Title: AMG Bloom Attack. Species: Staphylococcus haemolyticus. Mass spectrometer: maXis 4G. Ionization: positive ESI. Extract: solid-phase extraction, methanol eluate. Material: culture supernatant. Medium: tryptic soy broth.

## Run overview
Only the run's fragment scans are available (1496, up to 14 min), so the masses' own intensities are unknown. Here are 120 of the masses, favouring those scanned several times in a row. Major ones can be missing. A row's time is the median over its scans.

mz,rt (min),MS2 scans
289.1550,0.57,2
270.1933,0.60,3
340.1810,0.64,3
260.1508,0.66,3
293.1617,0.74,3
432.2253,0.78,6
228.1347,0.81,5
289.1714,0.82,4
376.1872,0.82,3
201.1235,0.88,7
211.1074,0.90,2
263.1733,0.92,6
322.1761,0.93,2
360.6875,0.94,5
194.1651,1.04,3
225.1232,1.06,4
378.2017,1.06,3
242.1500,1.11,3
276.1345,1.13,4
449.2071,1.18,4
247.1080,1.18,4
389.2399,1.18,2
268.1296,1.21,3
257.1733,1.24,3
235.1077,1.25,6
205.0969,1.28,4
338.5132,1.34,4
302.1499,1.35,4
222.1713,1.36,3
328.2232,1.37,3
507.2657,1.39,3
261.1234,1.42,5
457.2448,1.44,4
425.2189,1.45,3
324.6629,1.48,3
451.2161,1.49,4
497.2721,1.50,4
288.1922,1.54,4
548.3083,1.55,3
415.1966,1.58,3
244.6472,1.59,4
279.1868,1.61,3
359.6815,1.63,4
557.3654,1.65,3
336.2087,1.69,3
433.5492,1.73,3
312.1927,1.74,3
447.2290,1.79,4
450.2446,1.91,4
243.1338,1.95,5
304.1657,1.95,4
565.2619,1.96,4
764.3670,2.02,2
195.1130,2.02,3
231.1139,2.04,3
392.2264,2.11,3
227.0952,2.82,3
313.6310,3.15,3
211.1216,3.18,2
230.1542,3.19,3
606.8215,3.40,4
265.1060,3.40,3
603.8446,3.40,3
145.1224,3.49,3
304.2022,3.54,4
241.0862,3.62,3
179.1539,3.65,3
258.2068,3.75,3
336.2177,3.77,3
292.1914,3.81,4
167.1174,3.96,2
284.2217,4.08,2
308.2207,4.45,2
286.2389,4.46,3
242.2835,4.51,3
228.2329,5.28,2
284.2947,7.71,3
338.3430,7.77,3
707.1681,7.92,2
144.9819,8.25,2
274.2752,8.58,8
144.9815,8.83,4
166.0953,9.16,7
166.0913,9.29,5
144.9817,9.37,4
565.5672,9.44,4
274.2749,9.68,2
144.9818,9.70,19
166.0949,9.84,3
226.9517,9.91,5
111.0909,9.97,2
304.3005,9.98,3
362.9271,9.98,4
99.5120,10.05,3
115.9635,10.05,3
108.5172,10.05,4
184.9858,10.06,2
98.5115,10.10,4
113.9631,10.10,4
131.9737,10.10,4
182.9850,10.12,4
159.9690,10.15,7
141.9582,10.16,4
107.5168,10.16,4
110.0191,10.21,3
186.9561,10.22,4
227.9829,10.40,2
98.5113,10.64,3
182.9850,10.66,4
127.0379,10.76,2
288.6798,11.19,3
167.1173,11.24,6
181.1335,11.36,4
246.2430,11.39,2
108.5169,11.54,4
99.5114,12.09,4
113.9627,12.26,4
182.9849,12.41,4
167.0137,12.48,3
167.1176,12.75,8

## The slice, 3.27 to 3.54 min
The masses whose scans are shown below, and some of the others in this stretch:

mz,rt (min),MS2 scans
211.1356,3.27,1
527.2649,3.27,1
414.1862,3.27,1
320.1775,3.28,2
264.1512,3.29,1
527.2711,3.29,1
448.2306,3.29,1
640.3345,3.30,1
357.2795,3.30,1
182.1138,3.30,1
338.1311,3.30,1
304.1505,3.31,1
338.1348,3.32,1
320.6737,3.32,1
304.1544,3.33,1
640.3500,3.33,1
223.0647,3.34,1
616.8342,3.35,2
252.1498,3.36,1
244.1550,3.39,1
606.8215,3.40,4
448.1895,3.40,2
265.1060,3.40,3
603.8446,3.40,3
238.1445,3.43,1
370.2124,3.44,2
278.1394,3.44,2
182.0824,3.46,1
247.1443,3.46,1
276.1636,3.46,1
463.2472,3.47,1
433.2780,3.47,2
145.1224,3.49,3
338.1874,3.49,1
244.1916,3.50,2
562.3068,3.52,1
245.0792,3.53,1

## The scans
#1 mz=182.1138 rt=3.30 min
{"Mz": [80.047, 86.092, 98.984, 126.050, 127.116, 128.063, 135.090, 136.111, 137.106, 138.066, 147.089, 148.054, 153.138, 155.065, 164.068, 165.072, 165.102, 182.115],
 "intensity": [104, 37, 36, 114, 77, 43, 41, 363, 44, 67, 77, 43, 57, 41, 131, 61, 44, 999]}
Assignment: Neutral losses: C4H8 to 126.050.

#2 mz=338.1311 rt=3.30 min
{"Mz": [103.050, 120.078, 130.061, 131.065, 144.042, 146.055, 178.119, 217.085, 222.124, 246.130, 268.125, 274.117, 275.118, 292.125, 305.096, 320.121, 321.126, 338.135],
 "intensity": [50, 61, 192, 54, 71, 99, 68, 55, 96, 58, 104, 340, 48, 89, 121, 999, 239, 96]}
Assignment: Neutral losses: H2O to 320.121. Formula candidates: C16H18F2N3O3+, score 0.09.

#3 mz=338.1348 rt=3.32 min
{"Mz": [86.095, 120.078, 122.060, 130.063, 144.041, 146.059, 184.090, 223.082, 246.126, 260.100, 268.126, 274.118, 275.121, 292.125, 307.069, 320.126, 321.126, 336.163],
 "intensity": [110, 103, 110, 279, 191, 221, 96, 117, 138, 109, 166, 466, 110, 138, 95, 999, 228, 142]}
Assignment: Ion formula probably C15H20N3O6+.
Peaks: 320.126: C15H18N3O5+ loss of H2O; 274.118: C14H16N3O3+ loss of CH2O2 + H2O; 268.126: C12H18N3O4+ loss of C3H2O2; 146.059: C9H8NO+; 122.060: C7H8NO+; 86.095: C5H12N+

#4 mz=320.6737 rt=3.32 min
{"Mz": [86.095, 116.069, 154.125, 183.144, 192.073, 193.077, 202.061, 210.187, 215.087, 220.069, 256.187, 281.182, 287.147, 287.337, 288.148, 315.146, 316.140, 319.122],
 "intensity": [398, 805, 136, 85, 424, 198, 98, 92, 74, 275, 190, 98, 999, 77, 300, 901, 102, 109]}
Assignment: By mass alone: 116.069 C5H10NO2+, 86.095 C5H12N+. Commonly read as 86.095 (leucine or isoleucine immonium), though other structures fit.

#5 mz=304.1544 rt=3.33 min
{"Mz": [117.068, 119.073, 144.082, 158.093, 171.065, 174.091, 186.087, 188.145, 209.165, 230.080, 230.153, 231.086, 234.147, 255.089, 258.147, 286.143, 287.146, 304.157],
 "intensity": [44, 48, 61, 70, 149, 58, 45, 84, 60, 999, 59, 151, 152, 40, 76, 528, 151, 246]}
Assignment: Ion C17H22NO4+, likely [M+H]+ of C17H21NO4; structure open.
Peaks: 304.157: C17H22NO4+ precursor; 286.143: C17H20NO3+ loss of H2O; 258.147: C16H20NO2+ loss of CH2O2; 234.147: C14H20NO2+ loss of C3H2O2; 230.153: C15H20NO+ loss of C2H2O3; 230.080: C13H12NO3+ loss of C4H10O; 174.091: C11H12NO+; 171.065: C8H11O4+; 144.082: C10H10N+; 117.068: C9H9+

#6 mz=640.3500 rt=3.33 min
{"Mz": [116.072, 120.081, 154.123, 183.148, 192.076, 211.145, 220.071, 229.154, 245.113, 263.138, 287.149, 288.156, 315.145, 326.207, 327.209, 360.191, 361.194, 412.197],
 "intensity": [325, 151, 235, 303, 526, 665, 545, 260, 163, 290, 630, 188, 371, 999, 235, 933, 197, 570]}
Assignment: Ion C32H46N7O7+, likely [M+H]+ of C32H45N7O7; structure open. Class: Carboxylic acids and derivatives.
Peaks: 412.197: C21H26N5O4+; 263.138: C14H19N2O3+; 229.154: C11H21N2O3+; 220.071: C10H10N3O3+; 211.145: C11H19N2O2+; 192.076: C9H10N3O2+; 183.148: C10H19N2O+; 154.123: C9H16NO+; 120.081: C8H10N+; 116.072: C5H10NO2+

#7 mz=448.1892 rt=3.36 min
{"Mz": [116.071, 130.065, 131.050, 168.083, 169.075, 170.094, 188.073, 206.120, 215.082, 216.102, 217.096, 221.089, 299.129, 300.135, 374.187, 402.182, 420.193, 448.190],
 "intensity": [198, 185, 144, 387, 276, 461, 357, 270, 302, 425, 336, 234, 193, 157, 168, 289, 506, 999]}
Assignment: The ion is C25H26N3O5+.
Peaks: 448.190: C25H26N3O5+ precursor; 420.193: C24H26N3O4+ loss of CO; 402.182: C24H24N3O3+ loss of CH2O2; 374.187: C23H24N3O2+ loss of C2H2O3; 299.129: C18H19O4+; 217.096: C12H13N2O2+; 216.102: C13H14NO2+; 215.082: C12H11N2O2+; 170.094: C12H12N+; 169.075: C11H9N2+; 131.050: C9H7O+; 130.065: C9H8N+; 116.071: C5H10NO2+

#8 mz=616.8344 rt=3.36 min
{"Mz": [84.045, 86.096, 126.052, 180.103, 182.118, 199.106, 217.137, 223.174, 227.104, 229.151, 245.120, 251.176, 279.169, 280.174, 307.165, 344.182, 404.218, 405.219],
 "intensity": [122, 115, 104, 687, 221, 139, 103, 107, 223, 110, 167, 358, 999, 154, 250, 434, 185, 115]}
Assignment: By mass alone: 86.096 C5H12N+, 84.045 C4H6NO+.

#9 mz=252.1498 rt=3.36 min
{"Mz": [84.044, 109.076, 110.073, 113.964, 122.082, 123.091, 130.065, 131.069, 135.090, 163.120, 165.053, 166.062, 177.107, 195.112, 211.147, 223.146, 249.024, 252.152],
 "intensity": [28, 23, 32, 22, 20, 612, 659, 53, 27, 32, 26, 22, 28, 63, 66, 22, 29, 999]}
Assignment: Ion C16H18N3+, likely [M+H]+ of C16H17N3; structure open. Class: Indoles and derivatives. This scan alone may not settle the call.
Peaks: 252.152: C16H18N3+ precursor; 135.090: C8H11N2+; 130.065: C9H8N+; 123.091: C7H11N2+

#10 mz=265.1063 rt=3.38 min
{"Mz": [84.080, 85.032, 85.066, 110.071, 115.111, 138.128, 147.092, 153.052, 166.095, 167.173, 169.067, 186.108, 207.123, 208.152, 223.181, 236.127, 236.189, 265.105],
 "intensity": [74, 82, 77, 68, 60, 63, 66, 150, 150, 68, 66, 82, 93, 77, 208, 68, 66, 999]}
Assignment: By mass alone: 84.080 C5H10N+. Commonly read as 84.080 (lysine or pipecolate immonium), though other structures fit.

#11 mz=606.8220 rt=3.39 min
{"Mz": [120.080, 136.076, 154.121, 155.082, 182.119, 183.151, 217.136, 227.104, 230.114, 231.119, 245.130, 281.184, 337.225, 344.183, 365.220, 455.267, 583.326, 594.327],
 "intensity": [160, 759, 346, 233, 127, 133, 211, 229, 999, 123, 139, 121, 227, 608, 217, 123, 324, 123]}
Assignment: No annotation.

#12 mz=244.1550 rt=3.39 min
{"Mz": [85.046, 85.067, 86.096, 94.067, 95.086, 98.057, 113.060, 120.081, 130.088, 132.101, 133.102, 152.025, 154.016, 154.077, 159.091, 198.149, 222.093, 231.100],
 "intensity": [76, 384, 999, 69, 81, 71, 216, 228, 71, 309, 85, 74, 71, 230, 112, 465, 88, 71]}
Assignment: The ion is C12H22NO4+. Class: Carboxylic acids and derivatives.
Peaks: 198.149: C11H20NO2+ loss of CH2O2; 132.101: C6H14NO2+; 130.088: C6H12NO2+; 120.081: C8H10N+; 113.060: C6H9O2+; 95.086: C7H11+; 86.096: C5H12N+

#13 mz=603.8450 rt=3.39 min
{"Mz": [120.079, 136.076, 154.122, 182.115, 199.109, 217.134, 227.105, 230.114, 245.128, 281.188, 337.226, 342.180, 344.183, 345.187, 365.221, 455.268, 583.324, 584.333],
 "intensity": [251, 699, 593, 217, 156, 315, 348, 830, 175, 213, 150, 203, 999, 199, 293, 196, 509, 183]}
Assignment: Unknown.

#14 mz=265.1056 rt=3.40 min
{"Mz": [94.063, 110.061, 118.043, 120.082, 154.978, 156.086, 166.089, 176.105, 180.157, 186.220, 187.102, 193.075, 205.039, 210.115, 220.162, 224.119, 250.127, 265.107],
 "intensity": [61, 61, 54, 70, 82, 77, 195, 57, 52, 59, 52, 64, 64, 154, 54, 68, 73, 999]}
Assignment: By mass alone: 110.061 C6H8NO+.

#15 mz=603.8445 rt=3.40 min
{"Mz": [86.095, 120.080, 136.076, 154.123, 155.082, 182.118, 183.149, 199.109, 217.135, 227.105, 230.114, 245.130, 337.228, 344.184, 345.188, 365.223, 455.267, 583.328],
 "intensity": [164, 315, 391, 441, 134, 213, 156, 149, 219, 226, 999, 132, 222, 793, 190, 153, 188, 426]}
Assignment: By mass alone: 86.095 C5H12N+. Commonly read as 86.095 (leucine or isoleucine immonium), though other structures fit.

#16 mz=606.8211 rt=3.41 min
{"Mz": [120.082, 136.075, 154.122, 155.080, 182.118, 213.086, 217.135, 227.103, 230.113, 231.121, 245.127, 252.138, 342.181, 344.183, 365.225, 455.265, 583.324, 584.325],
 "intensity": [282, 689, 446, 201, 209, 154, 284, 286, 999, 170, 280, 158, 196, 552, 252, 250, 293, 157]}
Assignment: Unknown.

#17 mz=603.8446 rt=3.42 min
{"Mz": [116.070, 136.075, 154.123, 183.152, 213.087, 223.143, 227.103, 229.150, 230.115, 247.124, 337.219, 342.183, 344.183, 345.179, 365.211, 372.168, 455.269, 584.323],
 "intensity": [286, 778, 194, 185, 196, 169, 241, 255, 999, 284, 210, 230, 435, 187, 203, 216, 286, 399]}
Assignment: By mass alone: 116.070 C5H10NO2+.

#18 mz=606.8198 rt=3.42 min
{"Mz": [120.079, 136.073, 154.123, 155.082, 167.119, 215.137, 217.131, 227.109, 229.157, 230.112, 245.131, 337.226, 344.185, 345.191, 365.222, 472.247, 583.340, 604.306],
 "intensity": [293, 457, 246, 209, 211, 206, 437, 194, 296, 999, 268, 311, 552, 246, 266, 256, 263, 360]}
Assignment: No annotation.

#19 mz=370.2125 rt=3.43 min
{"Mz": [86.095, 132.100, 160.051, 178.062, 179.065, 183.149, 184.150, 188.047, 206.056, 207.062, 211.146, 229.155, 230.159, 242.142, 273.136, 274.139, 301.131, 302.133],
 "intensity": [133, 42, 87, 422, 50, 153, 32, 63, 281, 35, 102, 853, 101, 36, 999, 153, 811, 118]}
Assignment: By mass alone: 86.095 C5H12N+. Formula candidates: C21H28N3O3+, score 0.21.

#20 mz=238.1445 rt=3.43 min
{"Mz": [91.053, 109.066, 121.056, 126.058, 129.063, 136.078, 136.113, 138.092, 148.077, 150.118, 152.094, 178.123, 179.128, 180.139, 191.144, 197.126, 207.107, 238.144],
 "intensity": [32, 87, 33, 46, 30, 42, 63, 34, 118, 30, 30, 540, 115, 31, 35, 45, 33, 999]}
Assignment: Ion C13H20NO3+, likely [M+H]+ of C13H19NO3; structure open.
Peaks: 238.144: C13H20NO3+ precursor; 180.139: C11H18NO+ loss of C2H2O2; 178.123: C11H16NO+ loss of C2H4O2; 148.077: C9H10NO+ loss of C4H10O2; 138.092: C8H12NO+; 136.113: C9H14N+; 109.066: C7H9O+; 91.053: C7H7+

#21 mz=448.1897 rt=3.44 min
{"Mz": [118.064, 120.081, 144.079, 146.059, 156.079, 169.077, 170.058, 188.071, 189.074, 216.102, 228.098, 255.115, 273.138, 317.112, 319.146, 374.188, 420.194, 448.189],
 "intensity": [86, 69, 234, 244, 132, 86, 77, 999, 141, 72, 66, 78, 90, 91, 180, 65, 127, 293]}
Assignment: Ion formula probably C25H26N3O5+. This scan alone may not settle the call.
Peaks: 448.189: C25H26N3O5+ precursor; 420.194: C24H26N3O4+ loss of CO; 374.188: C23H24N3O2+ loss of C2H2O3; 319.146: C20H19N2O2+; 317.112: C16H17N2O5+; 273.138: C19H17N2+; 255.115: C20H15+; 228.098: C9H14N3O4+; 216.102: C13H14NO2+; 188.071: C11H10NO2+; 170.058: C11H8NO+; 169.077: C11H9N2+; 156.079: C11H10N+; 146.059: C9H8NO+; 144.079: C10H10N+; 120.081: C8H10N+; 118.064: C8H8N+

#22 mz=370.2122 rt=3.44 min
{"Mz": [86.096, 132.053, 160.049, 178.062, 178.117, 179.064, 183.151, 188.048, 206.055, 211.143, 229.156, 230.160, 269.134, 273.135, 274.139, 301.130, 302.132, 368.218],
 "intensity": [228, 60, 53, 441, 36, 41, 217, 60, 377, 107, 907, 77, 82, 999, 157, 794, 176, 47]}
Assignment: By mass alone: 86.096 C5H12N+. Formula candidates: C21H28N3O3+, score 0.19.

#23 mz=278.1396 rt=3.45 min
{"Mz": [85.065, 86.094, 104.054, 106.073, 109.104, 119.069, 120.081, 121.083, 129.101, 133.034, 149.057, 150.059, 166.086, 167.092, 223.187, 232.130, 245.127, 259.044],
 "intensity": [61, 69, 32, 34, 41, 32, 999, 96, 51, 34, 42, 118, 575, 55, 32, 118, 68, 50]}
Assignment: Ion C15H20NO4+, likely [M+H]+ of C15H19NO4; structure open. Class: Carboxylic acids and derivatives.
Peaks: 232.130: C14H18NO2+ loss of CH2O2; 166.086: C9H12NO2+; 120.081: C8H10N+; 85.065: C5H9O+
Ranked candidates for C15H19NO4 [M+H]+: CC(C)CC(=O)C(=O)NC(Cc1ccccc1)C(=O)O (in silico) 0.07; 2-(5-oxohexanoylamino)-3-phenylpropanoic acid, CC(=O)CCCC(=O)NC(Cc1ccccc1)C(=O)O 0.05; something else 0.88

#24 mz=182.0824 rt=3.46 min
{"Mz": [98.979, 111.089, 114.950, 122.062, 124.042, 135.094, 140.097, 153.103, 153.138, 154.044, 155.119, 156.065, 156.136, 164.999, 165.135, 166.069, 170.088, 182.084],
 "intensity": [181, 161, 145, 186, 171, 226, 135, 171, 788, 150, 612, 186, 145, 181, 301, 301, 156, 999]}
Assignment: Neutral losses: C2H4O2 to 122.062.

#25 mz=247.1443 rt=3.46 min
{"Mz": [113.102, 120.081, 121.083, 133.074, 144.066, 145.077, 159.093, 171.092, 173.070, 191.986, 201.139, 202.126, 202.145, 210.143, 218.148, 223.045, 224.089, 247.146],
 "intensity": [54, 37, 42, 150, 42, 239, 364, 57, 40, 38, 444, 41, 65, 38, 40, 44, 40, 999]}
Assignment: Ion formula probably C14H19N2O2+. Class: Carboxylic acids and derivatives.
Peaks: 247.146: C14H19N2O2+ precursor; 201.139: C13H17N2+ loss of CH2O2; 173.070: C10H9N2O+ loss of C4H10O; 171.092: C11H11N2+ loss of C3H8O2; 159.093: C10H11N2+ loss of C4H8O2; 145.077: C9H9N2+; 120.081: C8H10N+

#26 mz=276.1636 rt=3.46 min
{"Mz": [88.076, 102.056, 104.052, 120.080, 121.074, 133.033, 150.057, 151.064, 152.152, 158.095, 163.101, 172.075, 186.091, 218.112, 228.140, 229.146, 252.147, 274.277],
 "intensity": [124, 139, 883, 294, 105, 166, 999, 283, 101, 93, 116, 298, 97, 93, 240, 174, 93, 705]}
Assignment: [M+H]+ of C13H25NO3S, probably Met-C8:0, CCCCCCCC(=O)NC(CCSC)C(=O)O. Class: Carboxylic acids and derivatives.
Peaks: 228.140: C12H22NOS+ loss of CH4O2; 158.095: C11H12N+; 150.057: C5H12NO2S+ (piece *NC(CCSC)C(=O)O); 133.033: C5H9O2S+ (piece *C(CCSC)C(=O)O); 120.080: C8H10N+; 104.052: C4H10NS+; 102.056: C4H8NO2+; 88.076: C4H10NO+
Ranked candidates for C13H25NO3S [M+H]+: Met-C8:0, CCCCCCCC(=O)NC(CCSC)C(=O)O 0.80; something else 0.20

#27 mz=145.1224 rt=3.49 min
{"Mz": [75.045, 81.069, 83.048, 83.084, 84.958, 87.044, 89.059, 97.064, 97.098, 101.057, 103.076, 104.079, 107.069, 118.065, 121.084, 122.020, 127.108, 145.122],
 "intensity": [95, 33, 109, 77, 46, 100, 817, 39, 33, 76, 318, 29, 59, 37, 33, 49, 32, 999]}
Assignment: Ion C8H17O2+, likely [M+H]+ of C8H16O2; structure open. Class: Fatty Acyls.
Peaks: 145.122: C8H17O2+ precursor; 103.076: C5H11O2+ loss of C3H6; 97.064: C6H9O+; 87.044: C4H7O2+ loss of C4H10; 83.084: C6H11+ loss of C2H6O2; 83.048: C5H7O+; 81.069: C6H9+; 75.045: C3H7O2+ loss of C5H10
Ranked candidates for C8H16O2 [M+H]+: octanoate, CCCCCCCC(=O)O 0.23; 6-Methylheptanoic acid, CC(C)CCCCC(=O)O 0.05; Methyl heptanoate, CCCCCCC(=O)OC 0.04; something else 0.68

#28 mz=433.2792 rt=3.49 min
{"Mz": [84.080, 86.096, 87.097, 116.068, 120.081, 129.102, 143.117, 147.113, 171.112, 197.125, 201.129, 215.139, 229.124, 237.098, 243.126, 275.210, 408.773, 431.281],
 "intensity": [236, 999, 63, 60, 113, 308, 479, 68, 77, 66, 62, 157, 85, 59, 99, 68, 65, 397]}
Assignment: By mass alone: 120.081 C8H10N+, 86.096 C5H12N+, 84.080 C5H10N+. Commonly read as 86.096 (leucine or isoleucine immonium), 84.080 (lysine or pipecolate immonium), though other structures fit.

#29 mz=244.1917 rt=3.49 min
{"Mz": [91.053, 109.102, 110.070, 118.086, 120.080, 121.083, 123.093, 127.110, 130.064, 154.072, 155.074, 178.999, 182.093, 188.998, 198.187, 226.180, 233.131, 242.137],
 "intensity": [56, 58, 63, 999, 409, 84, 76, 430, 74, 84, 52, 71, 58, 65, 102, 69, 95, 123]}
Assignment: Ion C13H26NO3+, likely [M+H]+ of C13H25NO3; structure open. Class: Carboxylic acids and derivatives.
Peaks: 226.180: C13H24NO2+ loss of H2O; 127.110: C8H15O+; 120.080: C8H10N+; 118.086: C5H12NO2+; 109.102: C8H13+; 91.053: C7H7+
Ranked candidates for C13H25NO3 [M+H]+: 2-(octanoylamino)pentanoic acid, CCCCCCCC(=O)NC(CCC)C(=O)O 0.31; Val-C8:0, CCCCCCCC(=O)NC(C(=O)O)C(C)C 0.20; something else 0.49

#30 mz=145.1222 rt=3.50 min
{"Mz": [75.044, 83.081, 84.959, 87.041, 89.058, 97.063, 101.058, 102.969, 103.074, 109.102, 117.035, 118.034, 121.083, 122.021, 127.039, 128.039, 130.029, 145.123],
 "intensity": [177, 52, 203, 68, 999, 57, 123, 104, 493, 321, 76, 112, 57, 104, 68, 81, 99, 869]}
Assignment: Ion C8H17O2+, likely [M+H]+ of C8H16O2; structure open. This scan alone may not settle the call.
Peaks: 145.123: C8H17O2+ precursor; 109.102: C8H13+ loss of 2 H2O; 103.074: C5H11O2+ loss of C3H6; 101.058: C5H9O2+ loss of C3H8; 75.044: C3H7O2+ loss of C5H10
Ranked candidates for C8H16O2 [M+H]+: octanoate, CCCCCCCC(=O)O 0.21; 6-Methylheptanoic acid, CC(C)CCCCC(=O)O 0.05; Methyl heptanoate, CCCCCCC(=O)OC 0.04; something else 0.70

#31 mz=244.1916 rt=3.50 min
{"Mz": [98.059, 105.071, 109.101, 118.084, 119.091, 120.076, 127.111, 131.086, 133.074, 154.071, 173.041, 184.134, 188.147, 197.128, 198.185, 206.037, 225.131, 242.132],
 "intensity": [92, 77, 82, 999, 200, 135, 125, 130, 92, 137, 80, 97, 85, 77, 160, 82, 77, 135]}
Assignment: Ion formula probably C13H26NO3+. Much of the strong signal is not assigned to this ion.

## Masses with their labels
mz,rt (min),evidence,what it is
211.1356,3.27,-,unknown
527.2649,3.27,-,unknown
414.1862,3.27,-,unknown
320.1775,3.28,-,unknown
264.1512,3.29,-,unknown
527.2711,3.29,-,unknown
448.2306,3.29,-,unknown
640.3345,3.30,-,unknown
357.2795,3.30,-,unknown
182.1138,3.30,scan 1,unknown
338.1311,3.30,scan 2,unknown
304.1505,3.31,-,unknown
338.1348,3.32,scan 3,tentatively C15H20N3O6+
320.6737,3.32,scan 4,unknown
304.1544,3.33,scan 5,probably C17H21NO4 [M+H]+
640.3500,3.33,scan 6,probably C32H45N7O7 [M+H]+
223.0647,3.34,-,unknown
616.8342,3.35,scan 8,unknown
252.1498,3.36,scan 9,probably C16H17N3 [M+H]+
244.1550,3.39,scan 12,C12H22NO4+
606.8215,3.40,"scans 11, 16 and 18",unknown
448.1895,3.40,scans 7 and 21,C25H26N3O5+
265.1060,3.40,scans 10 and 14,unknown
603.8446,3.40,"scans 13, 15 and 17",unknown
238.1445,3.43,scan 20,probably C13H19NO3 [M+H]+
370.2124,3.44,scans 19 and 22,unknown
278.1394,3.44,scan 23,probably C15H19NO4 [M+H]+
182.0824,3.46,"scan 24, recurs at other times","unknown (perhaps background, or a peak's tail)"
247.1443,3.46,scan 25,tentatively C14H19N2O2+
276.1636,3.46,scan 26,"likely Met-C8:0, C13H25NO3S [M+H]+"
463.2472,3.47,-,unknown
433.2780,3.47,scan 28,unknown
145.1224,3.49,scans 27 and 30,probably C8H16O2 [M+H]+
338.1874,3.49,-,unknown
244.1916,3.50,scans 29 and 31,probably C13H25NO3 [M+H]+
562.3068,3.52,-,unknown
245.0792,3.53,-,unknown